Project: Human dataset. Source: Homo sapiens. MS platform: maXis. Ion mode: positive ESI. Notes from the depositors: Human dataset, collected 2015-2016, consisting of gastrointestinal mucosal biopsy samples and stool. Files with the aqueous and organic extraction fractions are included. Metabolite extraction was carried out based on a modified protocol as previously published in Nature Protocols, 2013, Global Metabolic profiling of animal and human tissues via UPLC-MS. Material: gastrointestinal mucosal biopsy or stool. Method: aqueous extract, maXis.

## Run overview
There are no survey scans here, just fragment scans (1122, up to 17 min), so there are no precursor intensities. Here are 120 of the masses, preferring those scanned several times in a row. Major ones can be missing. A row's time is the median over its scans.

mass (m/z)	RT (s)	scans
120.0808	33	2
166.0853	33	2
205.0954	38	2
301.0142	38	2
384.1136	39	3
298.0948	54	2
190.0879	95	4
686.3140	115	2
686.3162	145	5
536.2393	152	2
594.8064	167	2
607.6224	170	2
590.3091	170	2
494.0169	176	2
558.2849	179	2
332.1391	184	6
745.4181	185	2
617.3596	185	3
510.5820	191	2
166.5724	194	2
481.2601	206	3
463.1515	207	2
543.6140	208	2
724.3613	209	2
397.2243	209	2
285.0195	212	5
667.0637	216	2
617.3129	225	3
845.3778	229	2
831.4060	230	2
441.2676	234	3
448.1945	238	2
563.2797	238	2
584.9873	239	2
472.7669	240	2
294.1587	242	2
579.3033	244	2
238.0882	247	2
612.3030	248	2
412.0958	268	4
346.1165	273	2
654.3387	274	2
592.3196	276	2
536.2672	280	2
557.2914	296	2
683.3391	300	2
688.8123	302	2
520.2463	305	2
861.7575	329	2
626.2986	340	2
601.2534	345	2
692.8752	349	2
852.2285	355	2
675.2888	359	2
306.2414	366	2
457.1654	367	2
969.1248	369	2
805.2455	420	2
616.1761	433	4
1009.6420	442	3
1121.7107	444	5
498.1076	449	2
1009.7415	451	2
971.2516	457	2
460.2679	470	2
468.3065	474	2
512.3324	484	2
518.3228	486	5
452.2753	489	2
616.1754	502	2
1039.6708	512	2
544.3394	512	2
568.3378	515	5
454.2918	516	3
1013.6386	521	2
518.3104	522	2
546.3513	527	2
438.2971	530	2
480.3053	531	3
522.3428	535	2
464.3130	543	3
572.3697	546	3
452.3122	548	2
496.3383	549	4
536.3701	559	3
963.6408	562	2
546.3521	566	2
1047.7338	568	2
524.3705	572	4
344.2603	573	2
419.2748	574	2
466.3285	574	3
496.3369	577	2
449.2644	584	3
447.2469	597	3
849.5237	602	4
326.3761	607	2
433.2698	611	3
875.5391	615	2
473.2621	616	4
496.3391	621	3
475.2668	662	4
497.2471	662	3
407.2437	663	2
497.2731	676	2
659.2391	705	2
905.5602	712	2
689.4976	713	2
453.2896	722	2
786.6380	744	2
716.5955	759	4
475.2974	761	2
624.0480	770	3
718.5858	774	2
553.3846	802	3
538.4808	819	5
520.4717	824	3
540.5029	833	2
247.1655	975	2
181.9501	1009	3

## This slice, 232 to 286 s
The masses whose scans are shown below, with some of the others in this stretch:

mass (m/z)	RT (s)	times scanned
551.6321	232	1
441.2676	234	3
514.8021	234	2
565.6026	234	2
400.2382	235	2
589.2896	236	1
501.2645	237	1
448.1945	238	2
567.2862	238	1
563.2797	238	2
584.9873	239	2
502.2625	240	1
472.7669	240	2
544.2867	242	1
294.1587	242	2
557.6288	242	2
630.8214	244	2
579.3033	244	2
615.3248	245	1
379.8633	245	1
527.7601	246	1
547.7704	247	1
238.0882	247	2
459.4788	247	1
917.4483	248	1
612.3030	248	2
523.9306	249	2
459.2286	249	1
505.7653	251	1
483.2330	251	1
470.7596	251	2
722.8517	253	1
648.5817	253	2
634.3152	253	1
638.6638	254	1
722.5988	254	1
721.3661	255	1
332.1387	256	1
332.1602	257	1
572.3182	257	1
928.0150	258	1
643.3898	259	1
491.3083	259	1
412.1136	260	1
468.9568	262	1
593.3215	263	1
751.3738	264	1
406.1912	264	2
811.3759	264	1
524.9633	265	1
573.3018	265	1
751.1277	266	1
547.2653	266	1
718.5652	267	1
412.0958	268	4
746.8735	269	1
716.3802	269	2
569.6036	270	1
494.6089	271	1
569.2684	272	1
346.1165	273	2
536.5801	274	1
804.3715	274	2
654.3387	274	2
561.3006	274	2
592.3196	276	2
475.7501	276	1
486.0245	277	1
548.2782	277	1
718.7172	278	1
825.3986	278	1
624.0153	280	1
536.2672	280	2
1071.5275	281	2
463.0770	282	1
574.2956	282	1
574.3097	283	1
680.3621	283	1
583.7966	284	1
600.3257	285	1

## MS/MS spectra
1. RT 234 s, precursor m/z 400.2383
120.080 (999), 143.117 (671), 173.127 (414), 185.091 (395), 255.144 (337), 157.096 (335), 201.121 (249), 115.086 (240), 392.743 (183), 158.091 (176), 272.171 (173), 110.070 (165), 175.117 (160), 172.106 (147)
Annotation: Low-mass fragments fit 115.086 C5H11N2O+. No confident formula. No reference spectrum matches.

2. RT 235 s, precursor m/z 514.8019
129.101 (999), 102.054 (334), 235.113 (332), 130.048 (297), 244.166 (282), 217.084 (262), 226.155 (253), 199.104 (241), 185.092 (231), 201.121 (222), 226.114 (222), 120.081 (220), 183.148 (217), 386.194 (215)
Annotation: Low-mass fragments fit 102.054 C4H8NO2+. No confident formula. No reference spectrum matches.

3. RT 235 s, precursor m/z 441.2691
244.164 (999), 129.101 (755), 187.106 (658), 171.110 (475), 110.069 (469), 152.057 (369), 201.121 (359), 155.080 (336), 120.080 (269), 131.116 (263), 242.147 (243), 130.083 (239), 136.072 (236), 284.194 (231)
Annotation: No confident formula. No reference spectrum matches.

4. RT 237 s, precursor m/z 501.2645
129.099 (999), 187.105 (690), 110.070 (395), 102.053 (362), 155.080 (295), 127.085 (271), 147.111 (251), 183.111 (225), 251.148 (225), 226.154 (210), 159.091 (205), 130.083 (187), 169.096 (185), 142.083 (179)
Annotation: Low-mass fragments fit 102.053 C4H8NO2+. No confident formula. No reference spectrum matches.

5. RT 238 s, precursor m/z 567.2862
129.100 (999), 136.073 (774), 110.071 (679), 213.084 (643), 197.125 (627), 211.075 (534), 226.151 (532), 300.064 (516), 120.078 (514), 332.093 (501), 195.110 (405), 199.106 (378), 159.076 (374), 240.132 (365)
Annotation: No confident formula. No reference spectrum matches.

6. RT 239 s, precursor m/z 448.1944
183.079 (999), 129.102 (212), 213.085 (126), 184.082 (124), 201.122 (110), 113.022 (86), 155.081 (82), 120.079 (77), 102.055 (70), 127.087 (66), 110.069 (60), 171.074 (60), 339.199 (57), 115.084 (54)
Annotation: Tentative composition C23H30NO8+. Estimated probability 0.80.
Peak assignments: 102.055 C4H8NO2+ | 113.022 C5H5O3+ | 183.079 C13H11O+
Ranked candidates for C23H29NO8 [M+H]+: C[N+](C)(CCOC(c1ccccc1)c1ccc(O)cc1)C1OC(C(=O)[O-])C(O)C(O)C1O (in silico) 9% | C[N+](C)(CCOC(c1ccccc1)c1ccccc1O)C1OC(C(=O)[O-])C(O)C(O)C1O (in silico) 7% | other 84%

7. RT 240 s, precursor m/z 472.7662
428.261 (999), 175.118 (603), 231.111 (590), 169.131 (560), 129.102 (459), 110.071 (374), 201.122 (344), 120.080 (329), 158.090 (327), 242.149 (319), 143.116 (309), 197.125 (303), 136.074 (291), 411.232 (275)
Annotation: No confident formula. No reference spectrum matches.

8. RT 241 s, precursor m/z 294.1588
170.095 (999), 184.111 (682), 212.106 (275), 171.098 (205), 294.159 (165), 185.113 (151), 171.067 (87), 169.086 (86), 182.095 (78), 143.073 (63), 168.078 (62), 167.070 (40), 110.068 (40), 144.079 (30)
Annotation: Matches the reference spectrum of ondansetron. Formula C18H19N3O, ion [M+H]+, structure n1(CC2CCc3c(c4ccccc4n3C)C2=O)ccnc1C. A positional isomer or stereoisomer could give the same spectrum.
Peak assignments: 168.078 C12H10N+ (C6H10N2O lost) | 170.095 C12H12N+ (C6H8N2O lost) | 182.095 C13H12N+ (C5H8N2O lost) | 184.111 C13H14N+ (C5H6N2O lost) | 212.106 C14H14NO+ from *CC1CCc2c(c3ccccc3n2C)C1=O | 294.159 C18H20N3O+ (precursor)

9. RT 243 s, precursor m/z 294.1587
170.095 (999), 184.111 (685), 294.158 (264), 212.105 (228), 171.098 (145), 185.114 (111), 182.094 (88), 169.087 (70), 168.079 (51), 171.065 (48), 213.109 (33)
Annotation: Neutral formula C18H19N3O ([M+H]+); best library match ondansetron, SMILES c1(C)nccn1CC1CCc2c(c3ccccc3n2C)C1=O. A positional isomer or stereoisomer could give the same spectrum. Belongs to Organoheterocyclic compounds > Indoles and derivatives.
Peak assignments: 168.079 C12H10N+ (C6H10N2O lost) | 170.095 C12H12N+ (C6H8N2O lost) | 182.094 C13H12N+ (C5H8N2O lost) | 184.111 C13H14N+ (C5H6N2O lost) | 212.105 C14H14NO+ from *CC1CCc2c(c3ccccc3n2C)C1=O | 294.158 C18H20N3O+ (precursor)

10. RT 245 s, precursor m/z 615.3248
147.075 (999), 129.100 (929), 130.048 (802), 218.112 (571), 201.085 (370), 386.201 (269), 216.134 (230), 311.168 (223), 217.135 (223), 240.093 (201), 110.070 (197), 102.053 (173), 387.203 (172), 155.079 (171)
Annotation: Low-mass fragments fit 102.053 C4H8NO2+. No confident formula. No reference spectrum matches.

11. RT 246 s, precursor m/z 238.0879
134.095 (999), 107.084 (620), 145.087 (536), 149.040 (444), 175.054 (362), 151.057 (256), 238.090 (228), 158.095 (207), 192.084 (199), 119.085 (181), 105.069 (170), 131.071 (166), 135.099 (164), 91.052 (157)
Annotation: Likely formula C12H15NO2S ([M+H]+, ion C12H16NO2S+). Estimated probability 0.97.
Peak assignments: 91.052 C7H7+ (C5H9NO2S lost) | 105.069 C8H9+ (C4H7NO2S lost) | 107.084 C8H11+ (C4H5NO2S lost) | 119.085 C9H11+ (C3H5NO2S lost) | 134.095 C9H12N+ (C3H4O2S lost) | 149.040 C9H9S+ (C3H7NO2 lost) | 151.057 C9H11S+ (C3H5NO2 lost) | 158.095 C11H12N+ (CH4O2S lost) | 192.084 C11H14NS+ (CH2O2 lost) | 238.090 C12H16NO2S+ (precursor)
Ranked candidates for C12H15NO2S [M+H]+: 2-(3,4-dimethylphenyl)-1,3-thiazolidine-4-carboxylic acid, Cc1ccc(C2NC(C(=O)O)CS2)cc1C 16% | 2-(3,5-dimethylphenyl)-1,3-thiazolidine-4-carboxylic acid, Cc1cc(C)cc(C2NC(C(=O)O)CS2)c1 16% | other 68%

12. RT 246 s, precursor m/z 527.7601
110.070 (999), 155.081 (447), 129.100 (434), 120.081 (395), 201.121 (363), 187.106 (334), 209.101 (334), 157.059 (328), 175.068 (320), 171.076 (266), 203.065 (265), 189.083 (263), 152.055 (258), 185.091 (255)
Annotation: No confident formula. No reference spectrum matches.

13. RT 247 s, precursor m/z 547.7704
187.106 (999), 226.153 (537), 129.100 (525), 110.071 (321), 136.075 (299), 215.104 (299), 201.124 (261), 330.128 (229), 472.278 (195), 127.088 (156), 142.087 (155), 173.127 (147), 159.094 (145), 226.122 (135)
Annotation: Low-mass fragments fit 142.087 C7H12NO2+. No confident formula. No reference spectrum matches.

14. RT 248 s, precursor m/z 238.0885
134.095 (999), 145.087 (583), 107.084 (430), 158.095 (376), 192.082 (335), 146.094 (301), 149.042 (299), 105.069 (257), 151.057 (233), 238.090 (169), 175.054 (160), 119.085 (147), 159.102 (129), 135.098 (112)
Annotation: Likely formula C12H15NO2S ([M+H]+, ion C12H16NO2S+). Estimated probability 0.98. Likely class: Carboxylic acids and derivatives.
Peak assignments: 105.069 C8H9+ (C4H7NO2S lost) | 107.084 C8H11+ (C4H5NO2S lost) | 119.085 C9H11+ (C3H5NO2S lost) | 134.095 C9H12N+ (C3H4O2S lost) | 146.094 C10H12N+ (C2H4O2S lost) | 149.042 C9H9S+ (C3H7NO2 lost) | 151.057 C9H11S+ (C3H5NO2 lost) | 158.095 C11H12N+ (CH4O2S lost) | 192.082 C11H14NS+ (CH2O2 lost) | 238.090 C12H16NO2S+ (precursor)
Ranked candidates for C12H15NO2S [M+H]+: 2-(3,4-dimethylphenyl)-1,3-thiazolidine-4-carboxylic acid, Cc1ccc(C2NC(C(=O)O)CS2)cc1C 16% | 2-(3,5-dimethylphenyl)-1,3-thiazolidine-4-carboxylic acid, Cc1cc(C)cc(C2NC(C(=O)O)CS2)c1 16% | other 68%

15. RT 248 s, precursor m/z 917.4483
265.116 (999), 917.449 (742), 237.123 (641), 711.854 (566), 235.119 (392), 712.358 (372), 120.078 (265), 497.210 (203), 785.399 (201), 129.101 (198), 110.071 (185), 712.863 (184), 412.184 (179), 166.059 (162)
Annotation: Neutral losses: C5H8O4 to 785.399. No confident formula. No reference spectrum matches.

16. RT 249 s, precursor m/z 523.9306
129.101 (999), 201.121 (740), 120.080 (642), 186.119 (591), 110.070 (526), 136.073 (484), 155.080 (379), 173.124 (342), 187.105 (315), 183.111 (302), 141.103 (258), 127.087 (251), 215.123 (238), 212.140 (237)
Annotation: Low-mass fragments fit 141.103 C7H13N2O+. No confident formula. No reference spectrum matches.

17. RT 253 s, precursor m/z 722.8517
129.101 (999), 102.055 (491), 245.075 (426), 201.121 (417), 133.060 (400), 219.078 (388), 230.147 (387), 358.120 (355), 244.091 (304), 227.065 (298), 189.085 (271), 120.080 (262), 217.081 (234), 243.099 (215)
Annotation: Low-mass fragments fit 102.055 C4H8NO2+. No confident formula. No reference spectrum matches.

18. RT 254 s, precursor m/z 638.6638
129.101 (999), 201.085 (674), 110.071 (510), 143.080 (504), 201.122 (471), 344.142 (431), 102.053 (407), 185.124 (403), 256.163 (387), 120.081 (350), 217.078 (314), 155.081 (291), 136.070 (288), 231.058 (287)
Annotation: Low-mass fragments fit 102.053 C4H8NO2+. No confident formula. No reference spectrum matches.

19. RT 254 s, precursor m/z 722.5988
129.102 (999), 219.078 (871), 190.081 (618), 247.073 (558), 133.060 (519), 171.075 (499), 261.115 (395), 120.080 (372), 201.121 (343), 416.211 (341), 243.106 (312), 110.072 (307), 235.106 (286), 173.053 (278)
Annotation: Low-mass fragments fit 173.053 C6H9N2O4+. No confident formula. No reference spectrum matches.

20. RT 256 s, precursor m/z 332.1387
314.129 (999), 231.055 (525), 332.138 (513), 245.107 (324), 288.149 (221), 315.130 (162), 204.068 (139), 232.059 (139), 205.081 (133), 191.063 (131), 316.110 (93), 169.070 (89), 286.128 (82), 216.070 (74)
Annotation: Likely formula C17H18FN3O3 ([M+H]+, ion C17H19FN3O3+). Estimated probability 0.99.
Peak assignments: 231.055 C12H8FN2O2+ (C5H11NO lost) | 288.149 C16H19FN3O+ (CO2 lost) | 314.129 C17H17FN3O2+ (H2O lost) | 316.110 C16H15FN3O3+ (CH4 lost) | 332.138 C17H19FN3O3+ (precursor)

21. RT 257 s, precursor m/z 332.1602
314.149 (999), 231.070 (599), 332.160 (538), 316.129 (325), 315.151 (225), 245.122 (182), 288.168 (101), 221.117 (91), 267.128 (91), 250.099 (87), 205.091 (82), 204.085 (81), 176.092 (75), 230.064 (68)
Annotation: Neutral losses: H2O to 314.149, CO2 to 288.168. No confident formula. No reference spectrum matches.

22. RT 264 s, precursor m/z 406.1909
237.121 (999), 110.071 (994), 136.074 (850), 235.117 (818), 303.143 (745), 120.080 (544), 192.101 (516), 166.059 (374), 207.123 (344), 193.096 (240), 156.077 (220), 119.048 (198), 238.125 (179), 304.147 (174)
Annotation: Tentative composition C20H28N3O6+. Another ion of the same compound would help confirm this. Estimated probability 0.57.
Peak assignments: 110.071 C5H8N3+ | 119.048 C8H7O+ | 136.074 C8H10NO+ | 156.077 C6H10N3O2+ | 166.059 C7H8N3O2+ | 192.101 C11H14NO2+ | 193.096 C10H13N2O2+ | 235.117 C10H19O6+ (C10H9N3 lost) | 237.121 C12H17N2O3+ (C8H11NO3 lost)

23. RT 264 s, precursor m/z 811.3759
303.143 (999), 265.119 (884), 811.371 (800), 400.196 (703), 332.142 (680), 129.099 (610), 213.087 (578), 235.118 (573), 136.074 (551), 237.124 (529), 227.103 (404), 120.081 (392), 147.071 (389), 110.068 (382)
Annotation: Tentative composition C42H51N8O9+. Estimated probability 0.59.
Peak assignments: 136.074 C8H10NO+ | 237.124 C17H17O+ | 811.371 C42H51N8O9+ (precursor)
Ranked candidates for C42H50N8O9 [M+H]+: CC(O)C(N)C(=O)NC(Cc1ccc(O)cc1)C(=O)NC(Cc1ccccc1)C(=O)N1CCCC1C(=O)NC(Cc1cnc[nH]1)C(=O)NC(Cc1ccccc1)C(=O)O 44% | other 56%

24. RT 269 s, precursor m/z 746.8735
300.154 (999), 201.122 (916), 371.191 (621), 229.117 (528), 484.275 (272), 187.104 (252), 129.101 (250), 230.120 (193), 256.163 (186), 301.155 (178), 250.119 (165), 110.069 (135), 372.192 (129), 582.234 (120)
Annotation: No confident formula. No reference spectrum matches.

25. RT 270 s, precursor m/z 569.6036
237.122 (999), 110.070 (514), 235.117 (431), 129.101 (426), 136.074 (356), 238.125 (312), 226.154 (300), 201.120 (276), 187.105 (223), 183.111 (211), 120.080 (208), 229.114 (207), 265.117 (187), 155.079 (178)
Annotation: No confident formula. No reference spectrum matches.

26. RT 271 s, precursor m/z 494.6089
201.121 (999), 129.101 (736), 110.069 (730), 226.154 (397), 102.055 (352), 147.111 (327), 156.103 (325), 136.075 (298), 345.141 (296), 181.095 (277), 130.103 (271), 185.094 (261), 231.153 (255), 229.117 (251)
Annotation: Low-mass fragments fit 102.055 C4H8NO2+. No confident formula. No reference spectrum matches.

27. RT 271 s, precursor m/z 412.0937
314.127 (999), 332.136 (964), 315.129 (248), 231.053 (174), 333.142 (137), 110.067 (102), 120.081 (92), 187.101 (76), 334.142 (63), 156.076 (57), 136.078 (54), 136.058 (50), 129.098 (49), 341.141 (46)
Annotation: [M+H]+ of C17H18FN3O6S, probably sulfociprofloxacin, O=C(O)c1cn(C2CC2)c2cc(N3CCN(S(=O)(=O)O)CC3)c(F)cc2c1=O. Estimated probability 0.73. Likely class: Quinolines and derivatives.
Peak assignments: 314.127 C17H17FN3O2+ (H2O4S lost) | 332.136 C17H19FN3O3+ from *N1CCN(c2cc3c(cc2F)c(=O)c(C(=O)O)cn3C2CC2)CC1
Ranked candidates for C17H18FN3O6S [M+H]+: sulfociprofloxacin, O=C(O)c1cn(C2CC2)c2cc(N3CCN(S(=O)(=O)O)CC3)c(F)cc2c1=O 73% | other 27%

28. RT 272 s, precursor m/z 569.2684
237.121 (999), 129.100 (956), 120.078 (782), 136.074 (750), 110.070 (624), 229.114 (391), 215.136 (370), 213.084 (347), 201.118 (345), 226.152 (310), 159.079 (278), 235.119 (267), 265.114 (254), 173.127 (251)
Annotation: No confident formula. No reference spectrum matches.

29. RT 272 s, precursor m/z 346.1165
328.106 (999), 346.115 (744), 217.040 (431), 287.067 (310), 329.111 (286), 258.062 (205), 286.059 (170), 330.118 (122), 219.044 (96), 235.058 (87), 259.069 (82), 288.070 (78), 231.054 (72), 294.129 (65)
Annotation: [M+H]+ of C17H16FN3O4; best candidate, uncertain: 3-oxociprofloxacin, O=C1CN(c2cc3c(cc2F)c(=O)c(C(=O)O)cn3C2CC2)CCN1. Estimated probability 0.67. Likely class: Quinolines and derivatives.
Peak assignments: 259.069 C13H11N2O4+ (C4H6FN lost) | 286.059 C14H9FN3O3+ (C3H8O lost) | 287.067 C16H12FO4+ (CH5N3 lost) | 328.106 C17H15FN3O3+ (H2O lost) | 346.115 C17H17FN3O4+ (precursor)
Ranked candidates for C17H16FN3O4 [M+H]+: 3-oxociprofloxacin, O=C1CN(c2cc3c(cc2F)c(=O)c(C(=O)O)cn3C2CC2)CCN1 67% | other 33%

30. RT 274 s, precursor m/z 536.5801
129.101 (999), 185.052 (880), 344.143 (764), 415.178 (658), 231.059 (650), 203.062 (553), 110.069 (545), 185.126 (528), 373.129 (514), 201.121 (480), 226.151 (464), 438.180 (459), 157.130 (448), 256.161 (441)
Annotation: No confident formula. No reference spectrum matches.

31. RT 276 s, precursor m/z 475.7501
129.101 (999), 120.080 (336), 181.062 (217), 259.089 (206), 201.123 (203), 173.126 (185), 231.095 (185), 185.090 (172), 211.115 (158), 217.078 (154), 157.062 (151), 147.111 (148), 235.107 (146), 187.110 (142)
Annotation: No confident formula. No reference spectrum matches.

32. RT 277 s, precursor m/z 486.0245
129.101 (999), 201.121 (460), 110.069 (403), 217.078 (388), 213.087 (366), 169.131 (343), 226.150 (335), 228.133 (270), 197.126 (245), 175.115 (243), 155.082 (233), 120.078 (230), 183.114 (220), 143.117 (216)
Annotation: No confident formula. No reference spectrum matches.

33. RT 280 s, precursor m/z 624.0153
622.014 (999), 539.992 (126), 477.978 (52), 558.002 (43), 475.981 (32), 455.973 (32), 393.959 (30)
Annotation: Likely inorganic or metal-containing ion. Estimated probability 0.80.

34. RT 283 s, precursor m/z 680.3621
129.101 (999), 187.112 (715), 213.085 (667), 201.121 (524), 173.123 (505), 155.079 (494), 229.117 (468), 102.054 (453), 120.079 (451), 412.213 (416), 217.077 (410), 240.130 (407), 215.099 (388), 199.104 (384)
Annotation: Formula only (level 4): C38H43F2N9O, [M+H]+.
Peak assignments: 213.085 C10H9N6+ | 215.099 C10H13F2N2O+ | 217.077 C12H10FN2O+ | 229.117 C11H13N6+

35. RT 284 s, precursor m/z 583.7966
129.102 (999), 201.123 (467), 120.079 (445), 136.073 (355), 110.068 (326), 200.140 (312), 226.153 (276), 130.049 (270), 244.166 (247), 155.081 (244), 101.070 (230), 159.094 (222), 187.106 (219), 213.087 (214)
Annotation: Low-mass fragments fit 101.070 C4H9N2O+. No confident formula. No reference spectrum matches.

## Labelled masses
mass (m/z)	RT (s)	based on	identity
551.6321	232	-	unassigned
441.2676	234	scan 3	unassigned
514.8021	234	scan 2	unassigned
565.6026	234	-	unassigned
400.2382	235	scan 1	unassigned
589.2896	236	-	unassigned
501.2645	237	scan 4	unassigned
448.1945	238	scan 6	tentatively C23H30NO8+
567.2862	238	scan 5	unassigned
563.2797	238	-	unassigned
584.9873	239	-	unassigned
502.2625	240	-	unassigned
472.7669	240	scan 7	unassigned
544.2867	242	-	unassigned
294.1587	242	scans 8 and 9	putatively ondansetron, C18H19N3O [M+H]+
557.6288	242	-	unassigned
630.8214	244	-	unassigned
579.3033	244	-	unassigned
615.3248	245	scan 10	unassigned
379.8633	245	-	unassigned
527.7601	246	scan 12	unassigned
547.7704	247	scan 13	unassigned
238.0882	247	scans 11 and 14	probably C12H15NO2S [M+H]+
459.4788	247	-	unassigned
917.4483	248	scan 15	unassigned
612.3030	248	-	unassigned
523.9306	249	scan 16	unassigned
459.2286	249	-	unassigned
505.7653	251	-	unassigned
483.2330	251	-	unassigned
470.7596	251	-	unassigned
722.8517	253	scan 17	unassigned
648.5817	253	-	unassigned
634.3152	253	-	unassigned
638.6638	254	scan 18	unassigned
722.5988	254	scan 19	unassigned
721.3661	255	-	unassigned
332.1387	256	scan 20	probably C17H18FN3O3 [M+H]+
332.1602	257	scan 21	unassigned
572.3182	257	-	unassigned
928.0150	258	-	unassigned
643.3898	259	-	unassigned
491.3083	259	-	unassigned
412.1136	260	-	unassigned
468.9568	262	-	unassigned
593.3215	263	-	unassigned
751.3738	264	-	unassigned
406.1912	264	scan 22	tentatively C20H28N3O6+
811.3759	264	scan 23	tentatively C42H51N8O9+
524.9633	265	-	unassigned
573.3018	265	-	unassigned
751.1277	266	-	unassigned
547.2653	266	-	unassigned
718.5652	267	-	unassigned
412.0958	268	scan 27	likely sulfociprofloxacin, C17H18FN3O6S [M+H]+
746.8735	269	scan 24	unassigned
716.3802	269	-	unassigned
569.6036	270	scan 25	unassigned
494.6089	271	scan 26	unassigned
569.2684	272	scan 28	unassigned
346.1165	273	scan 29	tentatively 3-oxociprofloxacin, C17H16FN3O4 [M+H]+
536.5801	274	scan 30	unassigned
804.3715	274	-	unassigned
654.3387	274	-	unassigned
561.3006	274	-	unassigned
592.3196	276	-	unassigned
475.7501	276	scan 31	unassigned
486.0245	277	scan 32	unassigned
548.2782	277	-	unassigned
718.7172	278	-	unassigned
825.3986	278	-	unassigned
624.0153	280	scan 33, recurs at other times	probably an inorganic or metal-containing ion (perhaps background, or a peak's tail)
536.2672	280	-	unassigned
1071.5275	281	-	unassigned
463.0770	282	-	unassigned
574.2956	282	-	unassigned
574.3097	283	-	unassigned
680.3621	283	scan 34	probably C38H43F2N9O [M+H]+
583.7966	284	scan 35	unassigned
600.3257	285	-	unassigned